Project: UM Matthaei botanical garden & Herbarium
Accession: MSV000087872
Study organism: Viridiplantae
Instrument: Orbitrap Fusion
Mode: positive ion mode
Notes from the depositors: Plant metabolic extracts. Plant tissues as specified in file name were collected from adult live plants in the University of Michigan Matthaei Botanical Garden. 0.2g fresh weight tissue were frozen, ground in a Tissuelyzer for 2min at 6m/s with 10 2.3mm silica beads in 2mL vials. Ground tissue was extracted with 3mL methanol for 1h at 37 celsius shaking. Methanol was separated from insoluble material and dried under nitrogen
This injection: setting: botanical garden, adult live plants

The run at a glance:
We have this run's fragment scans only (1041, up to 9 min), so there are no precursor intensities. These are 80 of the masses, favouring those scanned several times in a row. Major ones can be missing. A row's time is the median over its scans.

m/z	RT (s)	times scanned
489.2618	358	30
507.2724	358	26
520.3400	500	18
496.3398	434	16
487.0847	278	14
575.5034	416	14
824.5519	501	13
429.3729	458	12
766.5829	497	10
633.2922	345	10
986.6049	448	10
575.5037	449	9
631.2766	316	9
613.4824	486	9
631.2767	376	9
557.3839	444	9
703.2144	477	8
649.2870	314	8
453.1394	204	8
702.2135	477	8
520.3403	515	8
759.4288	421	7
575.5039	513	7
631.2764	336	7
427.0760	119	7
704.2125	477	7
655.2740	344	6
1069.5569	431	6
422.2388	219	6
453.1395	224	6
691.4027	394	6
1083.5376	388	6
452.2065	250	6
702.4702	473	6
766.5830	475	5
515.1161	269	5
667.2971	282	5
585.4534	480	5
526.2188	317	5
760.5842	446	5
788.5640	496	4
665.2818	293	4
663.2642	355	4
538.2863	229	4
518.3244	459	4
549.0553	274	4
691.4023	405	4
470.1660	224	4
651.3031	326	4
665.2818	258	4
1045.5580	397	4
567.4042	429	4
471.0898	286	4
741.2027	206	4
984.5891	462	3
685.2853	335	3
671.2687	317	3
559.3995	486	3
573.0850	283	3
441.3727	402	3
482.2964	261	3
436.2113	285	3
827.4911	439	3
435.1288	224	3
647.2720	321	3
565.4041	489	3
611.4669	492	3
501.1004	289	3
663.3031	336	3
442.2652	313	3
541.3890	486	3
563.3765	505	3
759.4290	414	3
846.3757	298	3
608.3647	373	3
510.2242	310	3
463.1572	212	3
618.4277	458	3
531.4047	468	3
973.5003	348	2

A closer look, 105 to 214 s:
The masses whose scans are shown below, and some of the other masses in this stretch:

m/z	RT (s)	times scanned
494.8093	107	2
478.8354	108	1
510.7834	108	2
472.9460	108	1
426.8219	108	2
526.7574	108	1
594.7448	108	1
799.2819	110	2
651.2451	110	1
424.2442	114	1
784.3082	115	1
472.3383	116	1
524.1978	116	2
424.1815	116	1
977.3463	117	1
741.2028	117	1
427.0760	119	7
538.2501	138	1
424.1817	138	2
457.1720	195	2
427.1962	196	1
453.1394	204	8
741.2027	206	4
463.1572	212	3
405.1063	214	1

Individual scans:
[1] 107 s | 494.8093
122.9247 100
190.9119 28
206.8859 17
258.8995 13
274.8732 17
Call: Reads as inorganic or metal-containing ion. Estimated probability 0.80.

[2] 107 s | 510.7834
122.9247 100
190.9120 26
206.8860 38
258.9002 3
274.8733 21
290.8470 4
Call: Reads as inorganic or metal-containing ion. Estimated probability 0.80.

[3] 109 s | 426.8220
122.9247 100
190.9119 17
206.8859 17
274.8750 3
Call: Reads as inorganic or metal-containing ion. Estimated probability 0.80.

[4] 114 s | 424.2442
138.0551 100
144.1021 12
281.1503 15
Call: Tentative composition C21H34N3O6+. Estimated probability 0.68.
Peak assignments: 138.0551 C7H8NO2+; 144.1021 C7H14NO2+; 281.1503 C14H21N2O4+ loss of C7H13NO2

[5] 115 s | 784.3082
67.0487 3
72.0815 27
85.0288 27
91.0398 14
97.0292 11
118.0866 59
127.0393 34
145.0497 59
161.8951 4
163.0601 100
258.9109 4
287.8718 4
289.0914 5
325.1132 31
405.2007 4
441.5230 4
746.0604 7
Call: Low-mass fragments fit 127.0393 C6H7O3+, 118.0866 C5H12NO2+, 97.0292 C5H5O2+, 91.0398 C3H7O3+, 85.0288 C4H5O2+, 72.0815 C4H10N+.

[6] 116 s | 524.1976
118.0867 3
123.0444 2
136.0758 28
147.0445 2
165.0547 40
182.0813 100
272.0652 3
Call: Level 4: C21H34NO14+.
Peak assignments: 165.0547 C9H9O3+; 182.0813 C9H12NO3+

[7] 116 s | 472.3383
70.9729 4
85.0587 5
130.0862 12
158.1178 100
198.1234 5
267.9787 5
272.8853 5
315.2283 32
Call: Tentative composition C24H46N3O6+. Estimated probability 0.76.
Peak assignments: 130.0862 C6H12NO2+; 158.1178 C8H16NO2+; 198.1234 C9H16N3O2+; 315.2283 C16H31N2O4+ loss of C8H15NO2
Candidates for C24H45N3O6 [M+H]+, with the chance of each: CCCCCOC(=O)CN1CN(CC(=O)OCCCCC)CN(CC(=O)OCCCCC)C1 (0.11); not listed (0.89)

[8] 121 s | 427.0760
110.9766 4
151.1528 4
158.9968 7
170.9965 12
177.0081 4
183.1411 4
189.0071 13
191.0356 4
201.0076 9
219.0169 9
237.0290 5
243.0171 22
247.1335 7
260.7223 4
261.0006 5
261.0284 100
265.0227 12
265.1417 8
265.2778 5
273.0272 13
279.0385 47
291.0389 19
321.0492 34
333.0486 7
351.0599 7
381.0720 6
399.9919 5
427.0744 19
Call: Mass differences fit C6H10O5 to 265.0227. Tentative formulas, best first: C19H20N2NaO4S2+ 0.15.

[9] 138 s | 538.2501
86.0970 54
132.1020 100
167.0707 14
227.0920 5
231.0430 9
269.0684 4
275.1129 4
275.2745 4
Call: Tentative composition C23H40NO13+. Estimated probability 0.77.
Peak assignments: 86.0970 C5H12N+; 132.1020 C6H14NO2+; 167.0707 C9H11O3+; 227.0920 C11H15O5+; 275.1129 C12H19O7+

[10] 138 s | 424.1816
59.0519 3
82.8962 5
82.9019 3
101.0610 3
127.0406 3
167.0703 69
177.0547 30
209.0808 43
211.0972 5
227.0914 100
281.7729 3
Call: C17H30NO11+; most likely C17H26O11 as [M+NH4]+. No structure assigned. Estimated probability 0.98.
Peak assignments: 167.0703 C9H11O3+; 177.0547 C10H9O3+; 209.0808 C11H13O4+; 211.0972 C11H15O4+; 227.0914 C11H15O5+ loss of C6H15NO6
Candidates for C17H26O11 [M+NH4]+, with the chance of each: COc1cc(C(O)C(O)CO)cc(OC)c1OC1OC(CO)C(O)C(O)C1O (0.15); COc1cc(C(O)C(CO)OC2OC(CO)C(O)C(O)C2O)cc(OC)c1O (0.13); COc1cc(C(OC2OC(CO)C(O)C(O)C2O)C(O)CO)cc(OC)c1O (0.12); COc1cc(C(O)C(O)COC2OC(CO)C(O)C(O)C2O)cc(OC)c1O (0.03); not listed (0.57)

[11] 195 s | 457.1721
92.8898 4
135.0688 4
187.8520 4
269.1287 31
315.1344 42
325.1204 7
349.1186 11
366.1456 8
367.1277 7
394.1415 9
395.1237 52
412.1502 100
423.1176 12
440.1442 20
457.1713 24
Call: [M+H]+ of C22H24N4O7; a weak lead is NC(=O)CC1NC(=O)C(N)Cc2ccc(O)c(c2)Oc2ccc(cc2)CC(C(=O)O)NC1=O or something close to it. Estimated probability 0.52.
Peak assignments: 269.1287 C16H17N2O2+ loss of C6H8N2O5; 315.1344 C17H19N2O4+ loss of C5H6N2O3; 349.1186 C20H17N2O4+ loss of C2H8N2O3; 366.1456 C20H20N3O4+ loss of C2H5NO3; 394.1415 C21H20N3O5+ loss of CH5NO2; 395.1237 C21H19N2O6+ loss of CH6N2O; 412.1502 C21H22N3O6+ loss of CH3NO; 457.1713 C22H25N4O7+ (precursor)
Candidates for C22H24N4O7 [M+H]+, with the chance of each: NC(=O)CC1NC(=O)C(N)Cc2ccc(O)c(c2)Oc2ccc(cc2)CC(C(=O)O)NC1=O (0.24); NC(=O)CC1NC(=O)C(N)Cc2ccc(O)c(c2)Oc2cccc(c2)CC(C(=O)O)NC1=O (0.24); not listed (0.52)

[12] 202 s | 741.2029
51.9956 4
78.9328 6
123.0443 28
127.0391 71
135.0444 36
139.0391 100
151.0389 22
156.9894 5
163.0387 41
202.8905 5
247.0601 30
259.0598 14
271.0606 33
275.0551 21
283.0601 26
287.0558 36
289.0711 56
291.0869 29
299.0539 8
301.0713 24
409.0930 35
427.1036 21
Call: C36H37O17+; most likely C36H36O17 as [M+H]+. No structure assigned. Estimated probability 0.99.
Peak assignments: 123.0443 C7H7O2+; 127.0391 C6H7O3+; 135.0444 C8H7O2+; 139.0391 C7H7O3+; 151.0389 C8H7O3+; 163.0387 C9H7O3+; 247.0601 C13H11O5+; 259.0598 C14H11O5+; 271.0606 C15H11O5+; 275.0551 C14H11O6+; 283.0601 C16H11O5+; 287.0558 C15H11O6+; 289.0711 C15H13O6+; 291.0869 C15H15O6+; 301.0713 C16H13O6+; 409.0930 C22H17O8+; 427.1036 C22H19O9+
Candidates for C36H36O17 [M+H]+, with the chance of each: 7-O-Glucopyranosylcatechin-(4alpha->8)-catechin, OCC1OC(Oc2cc(O)c3c(c2)OC(c2ccc(O)c(O)c2)C(O)C3c2c(O)cc(O)c3c2OC(c2ccc(O)c(O)c2)C(O)C3)C(O)C(O)C1O (0.06); OCC1OC(OC2C(c3ccc(O)c(O)c3)Oc3cc(O)cc(O)c3C2c2c(O)cc(O)c3c2OC(c2ccc(O)c(O)c2)C(O)C3)C(O)C(O)C1O (0.05); not listed (0.89)

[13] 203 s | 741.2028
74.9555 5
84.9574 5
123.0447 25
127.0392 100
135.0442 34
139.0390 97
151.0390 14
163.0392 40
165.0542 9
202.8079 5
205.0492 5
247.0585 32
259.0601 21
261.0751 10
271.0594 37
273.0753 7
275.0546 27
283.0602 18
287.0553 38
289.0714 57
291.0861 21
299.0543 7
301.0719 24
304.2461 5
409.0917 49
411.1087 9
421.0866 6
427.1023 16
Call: C36H37O17+; most likely C36H36O17 as [M+H]+. No structure assigned. Estimated probability 0.99.
Peak assignments: 123.0447 C7H7O2+; 127.0392 C6H7O3+; 135.0442 C8H7O2+; 139.0390 C7H7O3+; 151.0390 C8H7O3+; 163.0392 C9H7O3+; 165.0542 C9H9O3+; 205.0492 C11H9O4+; 259.0601 C14H11O5+; 283.0602 C16H11O5+; 287.0553 C15H11O6+; 289.0714 C15H13O6+; 291.0861 C15H15O6+; 301.0719 C16H13O6+; 409.0917 C22H17O8+; 411.1087 C22H19O8+; 427.1023 C22H19O9+
Candidates for C36H36O17 [M+H]+, with the chance of each: 7-O-Glucopyranosylcatechin-(4alpha->8)-catechin, OCC1OC(Oc2cc(O)c3c(c2)OC(c2ccc(O)c(O)c2)C(O)C3c2c(O)cc(O)c3c2OC(c2ccc(O)c(O)c2)C(O)C3)C(O)C(O)C1O (0.06); OCC1OC(OC2C(c3ccc(O)c(O)c3)Oc3cc(O)cc(O)c3C2c2c(O)cc(O)c3c2OC(c2ccc(O)c(O)c2)C(O)C3)C(O)C(O)C1O (0.05); not listed (0.89)

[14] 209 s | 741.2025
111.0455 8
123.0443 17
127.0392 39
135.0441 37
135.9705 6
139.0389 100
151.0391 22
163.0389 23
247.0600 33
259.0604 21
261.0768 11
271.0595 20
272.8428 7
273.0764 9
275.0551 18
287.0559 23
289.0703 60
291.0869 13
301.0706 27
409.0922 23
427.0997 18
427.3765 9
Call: C36H37O17+; most likely C36H36O17 as [M+H]+. No structure assigned. Estimated probability 0.98.
Peak assignments: 123.0443 C7H7O2+; 127.0392 C6H7O3+; 135.0441 C8H7O2+; 139.0389 C7H7O3+; 151.0391 C8H7O3+; 163.0389 C9H7O3+; 247.0600 C13H11O5+; 259.0604 C14H11O5+; 261.0768 C14H13O5+; 273.0764 C15H13O5+; 275.0551 C14H11O6+; 287.0559 C15H11O6+; 289.0703 C15H13O6+; 291.0869 C15H15O6+; 301.0706 C16H13O6+; 409.0922 C22H17O8+
Candidates for C36H36O17 [M+H]+, with the chance of each: 7-O-Glucopyranosylcatechin-(4alpha->8)-catechin, OCC1OC(Oc2cc(O)c3c(c2)OC(c2ccc(O)c(O)c2)C(O)C3c2c(O)cc(O)c3c2OC(c2ccc(O)c(O)c2)C(O)C3)C(O)C(O)C1O (0.06); OCC1OC(OC2C(c3ccc(O)c(O)c3)Oc3cc(O)cc(O)c3C2c2c(O)cc(O)c3c2OC(c2ccc(O)c(O)c2)C(O)C3)C(O)C(O)C1O (0.05); not listed (0.89)

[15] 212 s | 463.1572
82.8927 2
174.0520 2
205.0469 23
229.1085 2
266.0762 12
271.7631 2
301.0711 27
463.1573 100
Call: C21H28NaO10+; most likely C21H28O10 as [M+Na]+. No structure assigned. Estimated probability 0.83.
Peak assignments: 205.0469 C9H10NaO4+; 229.1085 C11H17O5+; 266.0762 C11H15NaO6+•; 463.1573 C21H28NaO10+ (precursor)
Candidates for C21H28O10 [M+Na]+, with the chance of each: COc1cc(C(O)C(CO)Oc2c(OC)cc(C(O)C(O)CO)cc2OC)ccc1O (0.49); not listed (0.51)

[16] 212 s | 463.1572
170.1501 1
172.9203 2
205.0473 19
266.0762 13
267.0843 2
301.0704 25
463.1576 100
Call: C21H28NaO10+; most likely C21H28O10 as [M+Na]+. No structure assigned. Estimated probability 0.84.
Peak assignments: 205.0473 C9H10NaO4+; 266.0762 C11H15NaO6+•; 267.0843 C11H16NaO6+ loss of C10H12O4; 463.1576 C21H28NaO10+ (precursor)
Candidates for C21H28O10 [M+Na]+, with the chance of each: COc1cc(C(O)C(CO)Oc2c(OC)cc(C(O)C(O)CO)cc2OC)ccc1O (0.49); not listed (0.51)

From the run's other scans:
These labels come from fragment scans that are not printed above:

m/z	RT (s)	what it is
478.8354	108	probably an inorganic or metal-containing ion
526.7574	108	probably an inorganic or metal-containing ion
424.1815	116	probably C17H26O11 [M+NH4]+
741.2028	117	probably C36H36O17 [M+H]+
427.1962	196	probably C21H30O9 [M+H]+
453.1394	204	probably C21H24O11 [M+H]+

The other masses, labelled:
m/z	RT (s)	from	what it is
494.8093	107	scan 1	probably an inorganic or metal-containing ion
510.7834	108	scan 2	probably an inorganic or metal-containing ion
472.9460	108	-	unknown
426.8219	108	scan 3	probably an inorganic or metal-containing ion
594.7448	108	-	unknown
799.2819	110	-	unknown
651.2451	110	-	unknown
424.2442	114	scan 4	tentatively C21H34N3O6+
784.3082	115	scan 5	unknown
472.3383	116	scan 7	tentatively C24H46N3O6+
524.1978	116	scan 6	C21H34NO14+
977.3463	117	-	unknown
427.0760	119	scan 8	unknown
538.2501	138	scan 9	tentatively C23H40NO13+
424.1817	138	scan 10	probably C17H26O11 [M+NH4]+
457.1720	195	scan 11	tentatively NC(=O)CC1NC(=O)C(N)Cc2ccc(O)c(c2)Oc2ccc(cc2)CC(C(=O)O)NC1=O or an isomer, C22H24N4O7 [M+H]+
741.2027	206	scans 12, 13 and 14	probably C36H36O17 [M+H]+
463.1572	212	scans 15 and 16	probably C21H28O10 [M+Na]+
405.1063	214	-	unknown